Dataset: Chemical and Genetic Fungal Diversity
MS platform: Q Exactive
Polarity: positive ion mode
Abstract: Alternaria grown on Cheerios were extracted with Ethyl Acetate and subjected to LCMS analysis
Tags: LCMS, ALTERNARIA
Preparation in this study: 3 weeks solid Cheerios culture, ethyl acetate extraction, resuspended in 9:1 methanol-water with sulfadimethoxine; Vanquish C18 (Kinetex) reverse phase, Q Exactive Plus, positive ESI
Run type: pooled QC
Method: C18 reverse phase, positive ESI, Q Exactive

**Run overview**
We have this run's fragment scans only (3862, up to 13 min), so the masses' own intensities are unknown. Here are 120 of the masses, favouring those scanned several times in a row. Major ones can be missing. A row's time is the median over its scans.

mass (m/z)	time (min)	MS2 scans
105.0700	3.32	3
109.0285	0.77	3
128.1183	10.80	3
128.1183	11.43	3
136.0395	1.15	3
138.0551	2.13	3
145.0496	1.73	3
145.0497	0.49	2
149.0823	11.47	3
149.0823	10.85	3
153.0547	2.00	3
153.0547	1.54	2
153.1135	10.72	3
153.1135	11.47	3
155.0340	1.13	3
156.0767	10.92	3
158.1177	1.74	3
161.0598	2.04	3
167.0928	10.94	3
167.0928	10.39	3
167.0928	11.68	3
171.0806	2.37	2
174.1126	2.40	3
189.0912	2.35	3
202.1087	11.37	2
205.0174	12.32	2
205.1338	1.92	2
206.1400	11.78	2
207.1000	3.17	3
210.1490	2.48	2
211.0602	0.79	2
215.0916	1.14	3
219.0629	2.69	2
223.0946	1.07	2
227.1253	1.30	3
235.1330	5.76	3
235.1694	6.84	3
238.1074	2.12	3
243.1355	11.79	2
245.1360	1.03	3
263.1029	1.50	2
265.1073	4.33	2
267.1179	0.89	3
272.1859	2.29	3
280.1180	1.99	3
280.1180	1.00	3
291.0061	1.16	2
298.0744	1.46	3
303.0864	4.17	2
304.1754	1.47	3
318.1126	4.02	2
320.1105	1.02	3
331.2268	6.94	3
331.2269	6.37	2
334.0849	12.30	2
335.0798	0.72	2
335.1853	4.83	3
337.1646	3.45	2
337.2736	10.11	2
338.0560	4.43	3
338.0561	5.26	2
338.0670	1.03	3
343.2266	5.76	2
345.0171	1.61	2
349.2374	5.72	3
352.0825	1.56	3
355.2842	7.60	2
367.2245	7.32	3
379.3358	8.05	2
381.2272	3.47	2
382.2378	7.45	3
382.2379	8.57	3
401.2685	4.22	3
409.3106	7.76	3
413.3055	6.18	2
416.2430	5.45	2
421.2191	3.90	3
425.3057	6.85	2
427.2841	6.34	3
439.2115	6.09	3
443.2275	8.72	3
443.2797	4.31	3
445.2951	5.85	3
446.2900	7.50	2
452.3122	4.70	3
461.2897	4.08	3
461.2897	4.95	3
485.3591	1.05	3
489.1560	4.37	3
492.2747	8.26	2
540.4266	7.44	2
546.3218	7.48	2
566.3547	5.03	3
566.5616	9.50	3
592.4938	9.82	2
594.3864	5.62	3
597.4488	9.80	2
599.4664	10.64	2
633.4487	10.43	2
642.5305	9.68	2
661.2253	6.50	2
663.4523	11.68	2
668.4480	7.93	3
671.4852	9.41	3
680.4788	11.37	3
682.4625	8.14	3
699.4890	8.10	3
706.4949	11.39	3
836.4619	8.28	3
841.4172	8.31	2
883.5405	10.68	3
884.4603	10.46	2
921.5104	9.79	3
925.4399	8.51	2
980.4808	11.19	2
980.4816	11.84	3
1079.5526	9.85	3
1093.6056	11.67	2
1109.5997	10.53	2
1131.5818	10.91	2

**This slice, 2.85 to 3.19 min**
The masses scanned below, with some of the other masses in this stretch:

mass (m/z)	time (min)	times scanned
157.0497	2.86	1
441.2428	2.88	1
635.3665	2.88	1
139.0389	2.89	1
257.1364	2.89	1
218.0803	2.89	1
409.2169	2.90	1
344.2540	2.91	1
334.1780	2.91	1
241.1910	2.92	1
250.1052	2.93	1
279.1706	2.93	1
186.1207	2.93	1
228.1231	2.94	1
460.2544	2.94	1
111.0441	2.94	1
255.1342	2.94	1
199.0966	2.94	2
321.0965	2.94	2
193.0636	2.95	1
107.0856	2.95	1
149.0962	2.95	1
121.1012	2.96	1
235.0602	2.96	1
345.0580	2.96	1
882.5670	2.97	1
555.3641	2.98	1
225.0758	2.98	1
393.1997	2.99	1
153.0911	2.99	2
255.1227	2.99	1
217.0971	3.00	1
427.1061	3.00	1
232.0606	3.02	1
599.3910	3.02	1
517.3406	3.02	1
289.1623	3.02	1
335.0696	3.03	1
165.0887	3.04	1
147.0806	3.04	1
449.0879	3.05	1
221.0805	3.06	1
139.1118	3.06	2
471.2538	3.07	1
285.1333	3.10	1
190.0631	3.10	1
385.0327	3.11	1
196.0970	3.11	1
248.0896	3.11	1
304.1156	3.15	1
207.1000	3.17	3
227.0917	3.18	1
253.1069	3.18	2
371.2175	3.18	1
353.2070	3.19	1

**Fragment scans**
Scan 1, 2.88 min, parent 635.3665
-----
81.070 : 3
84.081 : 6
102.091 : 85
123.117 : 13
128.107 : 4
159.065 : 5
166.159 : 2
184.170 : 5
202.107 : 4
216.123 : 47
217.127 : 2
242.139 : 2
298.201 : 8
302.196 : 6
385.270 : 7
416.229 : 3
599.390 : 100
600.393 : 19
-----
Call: Losses from the precursor: HCl to 599.390. By mass alone: 123.117 C9H15+, 102.091 C5H12NO+, 84.081 C5H10N+.

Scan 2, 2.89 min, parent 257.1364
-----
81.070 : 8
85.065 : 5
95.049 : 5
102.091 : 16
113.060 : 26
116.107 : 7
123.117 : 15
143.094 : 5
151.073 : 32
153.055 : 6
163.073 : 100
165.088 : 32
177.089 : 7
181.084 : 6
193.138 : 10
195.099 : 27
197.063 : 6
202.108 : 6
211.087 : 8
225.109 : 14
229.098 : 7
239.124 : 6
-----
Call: Losses from the precursor: CH4O to 225.109. By mass alone: 123.117 C9H15+, 116.107 C6H14NO+, 113.060 C6H9O2+, 102.091 C5H12NO+, 95.049 C6H7O+, 85.065 C5H9O+, 81.070 C6H9+.

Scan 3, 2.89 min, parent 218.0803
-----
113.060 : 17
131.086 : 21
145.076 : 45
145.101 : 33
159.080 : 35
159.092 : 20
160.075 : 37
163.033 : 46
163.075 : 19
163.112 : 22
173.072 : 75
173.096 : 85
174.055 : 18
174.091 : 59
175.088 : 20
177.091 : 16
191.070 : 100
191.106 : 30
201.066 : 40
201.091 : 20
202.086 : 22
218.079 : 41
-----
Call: Ion formula probably C12H12NO3+. A better scan would help confirm this. Much of the strong signal is not assigned to this ion.

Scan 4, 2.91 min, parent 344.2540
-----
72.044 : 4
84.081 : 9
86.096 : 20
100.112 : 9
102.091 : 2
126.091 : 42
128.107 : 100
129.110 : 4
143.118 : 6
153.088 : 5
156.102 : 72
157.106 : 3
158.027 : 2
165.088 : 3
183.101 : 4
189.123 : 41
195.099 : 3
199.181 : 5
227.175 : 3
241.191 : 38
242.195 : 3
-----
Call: Ion formula probably C17H34N3O4+.
Fragment ions:
- m/z 72.044 C3H6NO+
- m/z 84.081 C5H10N+
- m/z 86.096 C5H12N+
- m/z 100.112 C6H14N+
- m/z 126.091 C7H12NO+
- m/z 128.107 C7H14NO+
- m/z 143.118 C7H15N2O+
- m/z 156.102 C8H14NO2+
- m/z 189.123 C8H17N2O3+
- m/z 199.181 C11H23N2O+
- m/z 241.191 C13H25N2O2+

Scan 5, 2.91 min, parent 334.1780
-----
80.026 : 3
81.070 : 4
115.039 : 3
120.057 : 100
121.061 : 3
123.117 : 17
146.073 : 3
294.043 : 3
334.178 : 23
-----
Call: C16H29ClNO4+; most likely C16H28ClNO4 as [M+H]+. No structure assigned.
Ranked candidates for C16H28ClNO4 [M+H]+:
- CC1(C)CC(OC(=O)CCCC(=O)O)CC(C)(C)N1CCCl (in silico) 0.14
- something else 0.86
Fragment ions:
- m/z 120.057 C5H11ClN+
- m/z 123.117 C9H15+
- m/z 334.178 C16H29ClNO4+ precursor

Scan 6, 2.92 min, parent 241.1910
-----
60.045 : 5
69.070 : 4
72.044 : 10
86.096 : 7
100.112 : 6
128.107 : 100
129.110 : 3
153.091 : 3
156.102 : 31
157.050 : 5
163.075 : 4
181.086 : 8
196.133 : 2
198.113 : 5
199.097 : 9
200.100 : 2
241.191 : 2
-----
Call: Ion formula probably C13H25N2O2+.
Fragment ions:
- m/z 60.045 C2H6NO+
- m/z 69.070 C5H9+
- m/z 72.044 C3H6NO+
- m/z 86.096 C5H12N+
- m/z 100.112 C6H14N+
- m/z 128.107 C7H14NO+
- m/z 156.102 C8H14NO2+ (loss of C5H11N)
- m/z 241.191 C13H25N2O2+ precursor

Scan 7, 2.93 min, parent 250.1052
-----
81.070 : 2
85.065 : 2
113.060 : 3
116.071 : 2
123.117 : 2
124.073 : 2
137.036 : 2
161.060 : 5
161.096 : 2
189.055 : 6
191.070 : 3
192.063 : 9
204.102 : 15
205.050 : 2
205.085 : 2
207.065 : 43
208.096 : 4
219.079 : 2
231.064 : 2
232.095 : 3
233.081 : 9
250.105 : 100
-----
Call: Ion formula probably C11H17NNaO4+. A better scan would help confirm this.

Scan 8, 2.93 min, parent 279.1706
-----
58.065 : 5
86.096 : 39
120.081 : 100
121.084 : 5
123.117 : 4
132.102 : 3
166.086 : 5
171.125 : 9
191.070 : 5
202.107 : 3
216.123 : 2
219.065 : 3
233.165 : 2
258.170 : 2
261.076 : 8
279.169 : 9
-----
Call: [M+H]+ of C15H22N2O3; a weak lead is H-Phe-Leu-OH, CC(C)CC(NC(=O)C(N)Cc1ccccc1)C(=O)O or something close to it.
Fragment ions:
- m/z 58.065 C3H8N+
- m/z 86.096 C5H12N+
- m/z 120.081 C8H10N+
- m/z 123.117 C9H15+
- m/z 166.086 C9H12NO2+
- m/z 191.070 C11H11O3+ (loss of C4H12N2)
- m/z 279.169 C15H23N2O3+ precursor

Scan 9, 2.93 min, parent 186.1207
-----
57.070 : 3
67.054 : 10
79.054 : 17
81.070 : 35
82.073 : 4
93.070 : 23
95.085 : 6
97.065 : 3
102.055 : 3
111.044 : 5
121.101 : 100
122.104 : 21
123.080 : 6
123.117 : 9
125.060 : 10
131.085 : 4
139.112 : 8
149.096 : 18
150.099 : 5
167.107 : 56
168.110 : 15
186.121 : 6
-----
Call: C10H17O3+; most likely C10H16O3 as [M+H]+. No structure assigned. The selected precursor is its M+1 isotope peak.

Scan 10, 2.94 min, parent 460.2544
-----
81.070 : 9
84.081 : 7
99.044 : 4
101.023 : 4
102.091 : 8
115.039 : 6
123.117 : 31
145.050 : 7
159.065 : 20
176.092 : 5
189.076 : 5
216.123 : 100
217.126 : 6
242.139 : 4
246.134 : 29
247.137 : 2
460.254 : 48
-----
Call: Ion formula probably C22H38NO9+.
Fragment ions:
- m/z 81.070 C6H9+
- m/z 84.081 C5H10N+
- m/z 99.044 C5H7O2+
- m/z 102.091 C5H12NO+
- m/z 115.039 C5H7O3+
- m/z 123.117 C9H15+
- m/z 145.050 C6H9O4+
- m/z 159.065 C7H11O4+
- m/z 176.092 C7H14NO4+
- m/z 189.076 C8H13O5+
- m/z 216.123 C10H18NO4+
- m/z 242.139 C12H20NO4+
- m/z 246.134 C11H20NO5+
- m/z 460.254 C22H38NO9+ precursor

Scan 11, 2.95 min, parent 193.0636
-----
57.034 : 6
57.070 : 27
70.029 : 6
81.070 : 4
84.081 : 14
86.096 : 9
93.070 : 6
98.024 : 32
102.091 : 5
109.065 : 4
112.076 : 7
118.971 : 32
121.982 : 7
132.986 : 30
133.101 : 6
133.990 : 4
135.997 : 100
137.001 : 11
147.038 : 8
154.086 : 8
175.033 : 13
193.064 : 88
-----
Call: By mass alone: 112.076 C6H10NO+, 102.091 C5H12NO+, 86.096 C5H12N+, 84.081 C5H10N+, 70.029 C3H4NO+, 57.070 C4H9+, 57.034 C3H5O+.

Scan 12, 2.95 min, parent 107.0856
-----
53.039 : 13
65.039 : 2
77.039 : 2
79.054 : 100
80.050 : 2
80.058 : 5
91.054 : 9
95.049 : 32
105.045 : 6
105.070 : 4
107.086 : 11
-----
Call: Ion formula probably C8H11+.
Fragment ions:
- m/z 53.039 C4H5+ (loss of C4H6)
- m/z 79.054 C6H7+ (loss of C2H4)
- m/z 91.054 C7H7+ (loss of CH4)
- m/z 107.086 C8H11+ precursor

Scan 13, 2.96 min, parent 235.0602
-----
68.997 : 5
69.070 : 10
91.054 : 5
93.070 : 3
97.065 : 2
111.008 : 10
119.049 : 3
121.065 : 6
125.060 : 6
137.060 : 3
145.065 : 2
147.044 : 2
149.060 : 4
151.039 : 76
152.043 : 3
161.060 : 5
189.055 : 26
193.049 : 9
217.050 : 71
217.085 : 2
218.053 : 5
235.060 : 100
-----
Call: C12H11O5+; most likely C12H10O5 as [M+H]+. No structure assigned.
Ranked candidates for C12H10O5 [M+H]+:
- 6-(2,4-dihydroxy-6-methylphenyl)-4-hydroxypyran-2-one, Cc1cc(O)cc(O)c1-c1cc(O)cc(=O)o1 0.37
- 3-acetyl-4,7-dihydroxy-5-methylchromen-2-one, CC(=O)c1c(O)c2c(C)cc(O)cc2oc1=O 0.12
- 6-[(3,5-dihydroxyphenyl)methyl]-4-hydroxypyran-2-one, O=c1cc(O)cc(Cc2cc(O)cc(O)c2)o1 0.03
- something else 0.48
Fragment ions:
- m/z 68.997 C3HO2+
- m/z 91.054 C7H7+
- m/z 111.008 C5H3O3+
- m/z 121.065 C8H9O+
- m/z 149.060 C9H9O2+ (loss of C3H2O3)
- m/z 151.039 C8H7O3+ (loss of C4H4O2)
- m/z 161.060 C10H9O2+ (loss of C2H2O3)
- m/z 189.055 C11H9O3+ (loss of CH2O2)
- m/z 193.049 C10H9O4+ (loss of C2H2O)
- m/z 217.050 C12H9O4+ (loss of H2O)
- m/z 235.060 C12H11O5+ precursor

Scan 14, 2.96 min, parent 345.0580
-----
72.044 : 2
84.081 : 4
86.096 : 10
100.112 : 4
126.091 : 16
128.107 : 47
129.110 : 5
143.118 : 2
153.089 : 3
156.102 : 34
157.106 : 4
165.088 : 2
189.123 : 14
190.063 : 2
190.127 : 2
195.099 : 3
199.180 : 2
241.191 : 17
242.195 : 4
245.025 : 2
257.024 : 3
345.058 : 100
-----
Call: By mass alone: 128.107 C7H14NO+, 126.091 C7H12NO+, 100.112 C6H14N+, 86.096 C5H12N+, 84.081 C5H10N+.

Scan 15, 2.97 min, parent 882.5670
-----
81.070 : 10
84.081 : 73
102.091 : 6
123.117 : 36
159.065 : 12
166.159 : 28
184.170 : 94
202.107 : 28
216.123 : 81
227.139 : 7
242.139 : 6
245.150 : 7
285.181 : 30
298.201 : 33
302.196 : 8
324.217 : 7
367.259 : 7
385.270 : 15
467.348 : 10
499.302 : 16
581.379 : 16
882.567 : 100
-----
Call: By mass alone: 166.159 C11H20N+, 159.065 C7H11O4+, 123.117 C9H15+, 102.091 C5H12NO+, 84.081 C5H10N+, 81.070 C6H9+.

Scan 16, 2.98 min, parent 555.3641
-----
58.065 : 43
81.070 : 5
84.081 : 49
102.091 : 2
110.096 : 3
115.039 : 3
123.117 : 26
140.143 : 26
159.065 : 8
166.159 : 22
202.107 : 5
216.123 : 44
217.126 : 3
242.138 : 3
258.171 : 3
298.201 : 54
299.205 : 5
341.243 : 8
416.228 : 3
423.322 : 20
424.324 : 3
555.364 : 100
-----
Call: C29H51N2O8+; most likely C29H50N2O8 as [M+H]+. No structure assigned.
Fragment ions:
- m/z 58.065 C3H8N+
- m/z 81.070 C6H9+
- m/z 84.081 C5H10N+
- m/z 102.091 C5H12NO+
- m/z 110.096 C7H12N+
- m/z 115.039 C5H7O3+
- m/z 123.117 C9H15+
- m/z 140.143 C9H18N+
- m/z 159.065 C7H11O4+
- m/z 166.159 C11H20N+
- m/z 202.107 C9H16NO4+
- m/z 216.123 C10H18NO4+
- m/z 242.138 C12H20NO4+
- m/z 258.171 C13H24NO4+
- m/z 298.201 C16H28NO4+
- m/z 341.243 C18H33N2O4+
- m/z 416.228 C20H34NO8+
- m/z 423.322 C24H43N2O4+
- m/z 555.364 C29H51N2O8+ precursor

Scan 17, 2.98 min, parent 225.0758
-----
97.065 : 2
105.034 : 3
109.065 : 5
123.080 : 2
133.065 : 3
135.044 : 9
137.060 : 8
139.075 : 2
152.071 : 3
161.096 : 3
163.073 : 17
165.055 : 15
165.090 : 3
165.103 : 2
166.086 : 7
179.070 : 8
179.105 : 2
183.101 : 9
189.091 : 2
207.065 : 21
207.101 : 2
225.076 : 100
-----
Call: C11H13O5+; most likely C11H12O5 as [M+H]+. No structure assigned.
Fragment ions:
- m/z 97.065 C6H9O+
- m/z 105.034 C7H5O+
- m/z 109.065 C7H9O+
- m/z 123.080 C8H11O+
- m/z 133.065 C9H9O+ (loss of C2H4O4)
- m/z 135.044 C8H7O2+ (loss of C3H6O3)
- m/z 137.060 C8H9O2+ (loss of C3H4O3)
- m/z 139.075 C8H11O2+ (loss of C3H2O3)
- m/z 165.055 C9H9O3+ (loss of C2H4O2)
- m/z 179.070 C10H11O3+ (loss of CH2O2)
- m/z 207.065 C11H11O4+ (loss of H2O)
- m/z 225.076 C11H13O5+ precursor

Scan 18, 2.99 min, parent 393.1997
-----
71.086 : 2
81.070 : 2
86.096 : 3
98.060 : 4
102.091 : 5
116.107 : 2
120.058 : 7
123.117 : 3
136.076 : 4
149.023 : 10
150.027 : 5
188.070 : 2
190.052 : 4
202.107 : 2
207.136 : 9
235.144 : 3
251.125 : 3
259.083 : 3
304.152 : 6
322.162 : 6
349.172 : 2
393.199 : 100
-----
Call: Ion formula probably C18H30N2NaO6+. A better scan would help confirm this.
Fragment ions:
- m/z 71.086 C5H11+
- m/z 81.070 C6H9+
- m/z 86.096 C5H12N+
- m/z 98.060 C5H8NO+
- m/z 102.091 C5H12NO+
- m/z 116.107 C6H14NO+
- m/z 120.058 C8H8O+•
- m/z 123.117 C9H15+
- m/z 136.076 C8H10NO+
- m/z 149.023 C8H5O3+
- m/z 188.070 C11H10NO2+
- m/z 202.107 C9H16NO4+
- m/z 207.136 C11H20NaO2+
- m/z 235.144 C13H19N2O2+
- m/z 251.125 C12H20NaO4+
- m/z 304.152 C15H23NNaO4+ (loss of C3H7NO2)
- m/z 322.162 C15H25NNaO5+ (loss of C3H5NO)
- m/z 393.199 C18H30N2NaO6+ precursor

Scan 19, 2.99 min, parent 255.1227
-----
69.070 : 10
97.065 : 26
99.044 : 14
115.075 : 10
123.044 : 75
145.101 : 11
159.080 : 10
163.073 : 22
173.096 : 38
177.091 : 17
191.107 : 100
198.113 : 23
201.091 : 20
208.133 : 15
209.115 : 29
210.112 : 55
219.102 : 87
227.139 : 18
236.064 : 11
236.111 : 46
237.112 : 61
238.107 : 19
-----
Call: Losses from the precursor: H2O to 237.112, 2 H2O to 219.102, 3 H2O to 201.091, CH2O2 + H2O to 191.107. Candidate ion formulas, none certain: C13H19O5+, score 0.90. Top candidate: [M+H]+ of C13H18O5. Assuming C13H19O5+: fragment formulas: 237.112 C13H17O4+, 219.102 C13H15O3+, 201.091 C13H13O2+, 191.107 C12H15O2+, 177.091 C11H13O2+, 173.096 C12H13O+, 159.080 C11H11O+, 145.101 C11H13+, 123.044 C7H7O2+, 115.075 C6H11O2+, 99.044 C5H7O2+, 97.065 C6H9O+, 69.070 C5H9+. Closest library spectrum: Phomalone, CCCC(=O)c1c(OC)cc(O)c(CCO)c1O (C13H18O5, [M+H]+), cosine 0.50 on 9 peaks; too weak to name it.

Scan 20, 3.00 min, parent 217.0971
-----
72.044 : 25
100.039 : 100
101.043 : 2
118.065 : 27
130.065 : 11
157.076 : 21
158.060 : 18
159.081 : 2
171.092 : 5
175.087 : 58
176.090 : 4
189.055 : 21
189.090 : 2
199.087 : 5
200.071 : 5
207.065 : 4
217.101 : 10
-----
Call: Likely N-Acetyl-beta-oxotryptamine, CC(=O)NCC(=O)c1c[nH]c2ccccc12 (C12H12N2O2, [M+H]+). Class: Indoles and derivatives.
Ranked candidates for C12H12N2O2 [M+H]+:
- N-Acetyl-beta-oxotryptamine, CC(=O)NCC(=O)c1c[nH]c2ccccc12 0.70
- N-[(1S)-1-(1H-indol-3-yl)-2-oxoethyl]acetamide, CC(=O)NC(C=O)c1c[nH]c2ccccc12 0.04
- something else 0.26
Fragment ions:
- m/z 72.044 C3H6NO+
- m/z 100.039 C4H6NO2+
- m/z 118.065 C8H8N+ (loss of C4H5NO2)
- m/z 130.065 C9H8N+ indolylmethyl (quinolinium)
- m/z 157.076 C10H9N2+ (loss of C2H4O2)
- m/z 158.060 C10H8NO+ (loss of C2H5NO)
- m/z 171.092 C11H11N2+ (loss of CH2O2)
- m/z 175.087 C10H11N2O+ (loss of C2H2O)
- m/z 199.087 C12H11N2O+ (loss of H2O)
- m/z 200.071 C12H10NO2+ (loss of NH3)

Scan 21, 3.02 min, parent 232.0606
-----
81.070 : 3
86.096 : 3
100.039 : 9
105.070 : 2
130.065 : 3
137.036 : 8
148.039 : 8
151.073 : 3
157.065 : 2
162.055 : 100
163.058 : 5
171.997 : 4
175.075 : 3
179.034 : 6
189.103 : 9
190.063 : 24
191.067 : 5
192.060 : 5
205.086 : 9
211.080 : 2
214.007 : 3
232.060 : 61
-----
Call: Candidate ion formulas, none certain: C12H10NO4+, score 0.80. Top candidate: [M+H]+ of C12H9NO4. Assuming C12H10NO4+: assigned product ions: 179.034 C9H7O4+, 162.055 C9H8NO2+, 148.039 C8H6NO2+, 100.039 C4H6NO2+.

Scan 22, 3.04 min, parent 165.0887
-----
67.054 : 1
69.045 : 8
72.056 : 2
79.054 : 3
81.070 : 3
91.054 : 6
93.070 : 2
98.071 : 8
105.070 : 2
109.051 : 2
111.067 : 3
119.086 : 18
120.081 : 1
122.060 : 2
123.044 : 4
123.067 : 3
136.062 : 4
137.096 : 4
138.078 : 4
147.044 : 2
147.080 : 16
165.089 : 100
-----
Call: The ion is C6H9N6+. A better scan would help confirm this.

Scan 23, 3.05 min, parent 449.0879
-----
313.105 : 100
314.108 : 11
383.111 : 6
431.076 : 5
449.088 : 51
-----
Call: [M+Na]+ of C19H22O9S; best candidate, uncertain: Cyclosulfoxicurvularin, CC1CCCC2C(C(=O)c3c(O)cc(O)cc3CC(=O)O1)C(O)(C(=O)O)C[S+]2[O-].
Ranked candidates for C19H22O9S [M+Na]+:
- Cyclosulfoxicurvularin, CC1CCCC2C(C(=O)c3c(O)cc(O)cc3CC(=O)O1)C(O)(C(=O)O)C[S+]2[O-] 0.68
- CC1CCCC(S(=O)CC(=O)C(=O)O)CC(=O)c2c(O)cc(O)cc2CC(=O)O1 (in silico) 0.03
- something else 0.29
Fragment ions:
- m/z 313.105 C16H18NaO5+
- m/z 383.111 C19H20NaO7+ (loss of H2O2S)
- m/z 431.076 C19H20NaO8S+ (loss of H2O)
- m/z 449.088 C19H22NaO9S+ precursor

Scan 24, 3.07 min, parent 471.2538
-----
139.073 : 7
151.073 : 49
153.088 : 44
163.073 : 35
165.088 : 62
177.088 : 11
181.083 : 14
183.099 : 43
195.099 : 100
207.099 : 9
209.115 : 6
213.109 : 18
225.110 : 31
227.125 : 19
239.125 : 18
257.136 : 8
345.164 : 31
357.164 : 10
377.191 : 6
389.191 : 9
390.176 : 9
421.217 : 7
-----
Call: No confident match or formula.

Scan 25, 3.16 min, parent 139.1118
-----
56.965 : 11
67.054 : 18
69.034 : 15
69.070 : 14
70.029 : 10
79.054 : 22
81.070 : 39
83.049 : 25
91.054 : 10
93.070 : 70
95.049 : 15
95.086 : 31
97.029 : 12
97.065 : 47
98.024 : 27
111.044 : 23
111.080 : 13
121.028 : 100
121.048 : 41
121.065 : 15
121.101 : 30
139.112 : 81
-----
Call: C9H15O+; most likely C9H14O as [M+H]+. No structure assigned.
Fragment ions:
- m/z 67.054 C5H7+ (loss of C4H8O)
- m/z 69.034 C4H5O+ (loss of C5H10)
- m/z 69.070 C5H9+ (loss of C4H6O)
- m/z 79.054 C6H7+ (loss of C3H8O)
- m/z 81.070 C6H9+ (loss of C3H6O)
- m/z 83.049 C5H7O+ (loss of C4H8)
- m/z 91.054 C7H7+
- m/z 93.070 C7H9+ (loss of C2H6O)
- m/z 95.049 C6H7O+ (loss of C3H8)
- m/z 95.086 C7H11+ (loss of C2H4O)
- m/z 97.065 C6H9O+ (loss of C3H6)
- m/z 111.080 C7H11O+ (loss of C2H4)
- m/z 121.101 C9H13+ (loss of H2O)
- m/z 139.112 C9H15O+ precursor

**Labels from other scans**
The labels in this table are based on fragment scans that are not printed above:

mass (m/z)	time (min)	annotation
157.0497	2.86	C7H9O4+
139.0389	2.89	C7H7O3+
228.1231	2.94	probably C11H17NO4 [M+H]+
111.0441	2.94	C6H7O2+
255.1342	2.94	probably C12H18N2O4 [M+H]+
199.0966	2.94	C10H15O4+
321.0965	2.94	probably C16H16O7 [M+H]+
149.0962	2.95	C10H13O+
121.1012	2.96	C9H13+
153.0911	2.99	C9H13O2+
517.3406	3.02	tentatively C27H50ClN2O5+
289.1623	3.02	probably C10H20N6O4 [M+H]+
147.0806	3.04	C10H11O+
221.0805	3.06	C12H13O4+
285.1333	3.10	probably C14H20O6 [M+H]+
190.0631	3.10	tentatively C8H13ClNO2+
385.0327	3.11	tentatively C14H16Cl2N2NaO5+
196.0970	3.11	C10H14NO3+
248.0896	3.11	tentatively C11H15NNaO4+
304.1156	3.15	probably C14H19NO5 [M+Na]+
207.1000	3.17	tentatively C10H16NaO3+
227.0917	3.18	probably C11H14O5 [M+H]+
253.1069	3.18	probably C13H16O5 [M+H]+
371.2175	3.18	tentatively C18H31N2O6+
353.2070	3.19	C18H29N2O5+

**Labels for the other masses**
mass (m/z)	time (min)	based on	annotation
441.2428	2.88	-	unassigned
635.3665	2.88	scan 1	unassigned
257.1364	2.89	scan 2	unassigned
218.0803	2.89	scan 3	tentatively C12H12NO3+ (the spectrum may be mixed)
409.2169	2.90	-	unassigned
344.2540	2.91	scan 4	tentatively C17H34N3O4+
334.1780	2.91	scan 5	probably C16H28ClNO4 [M+H]+
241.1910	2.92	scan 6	tentatively C13H25N2O2+
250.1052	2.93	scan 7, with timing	probably [M+Na]+ of the molecule that gives 228.1231 (C11H17NO4)
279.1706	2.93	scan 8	tentatively H-Phe-Leu-OH or an isomer, C15H22N2O3 [M+H]+
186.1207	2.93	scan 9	perhaps an isotope peak of C10H17O3+
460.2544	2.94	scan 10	tentatively C22H38NO9+
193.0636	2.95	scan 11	unassigned
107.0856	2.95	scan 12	tentatively C8H11+
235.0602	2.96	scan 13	probably C12H10O5 [M+H]+
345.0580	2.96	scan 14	unassigned
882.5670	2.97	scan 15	unassigned
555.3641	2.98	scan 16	probably C29H50N2O8 [M+H]+
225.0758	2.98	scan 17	probably C11H12O5 [M+H]+
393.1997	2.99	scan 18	tentatively C18H30N2NaO6+
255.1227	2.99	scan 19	unassigned
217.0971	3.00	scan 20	likely N-Acetyl-beta-oxotryptamine, C12H12N2O2 [M+H]+
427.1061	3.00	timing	probably [M+H]+ of the molecule that gives 449.0879 (tentatively Cyclosulfoxicurvularin)
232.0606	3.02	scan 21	unassigned
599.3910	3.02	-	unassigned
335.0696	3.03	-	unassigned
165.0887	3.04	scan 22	probably C6H9N6+
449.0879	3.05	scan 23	tentatively Cyclosulfoxicurvularin, C19H22O9S [M+Na]+
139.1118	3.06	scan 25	probably C9H14O [M+H]+
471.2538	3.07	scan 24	unassigned

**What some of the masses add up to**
- At 2.94 min, 2 masses probably come from one molecule, C11H17NO4: 228.1231 [M+H]+ and 250.1052 [M+Na]+.
- At 3.05 min, 2 masses probably come from one molecule, tentatively Cyclosulfoxicurvularin (C19H22O9S): 449.0879 [M+Na]+ and 427.1061 [M+H]+.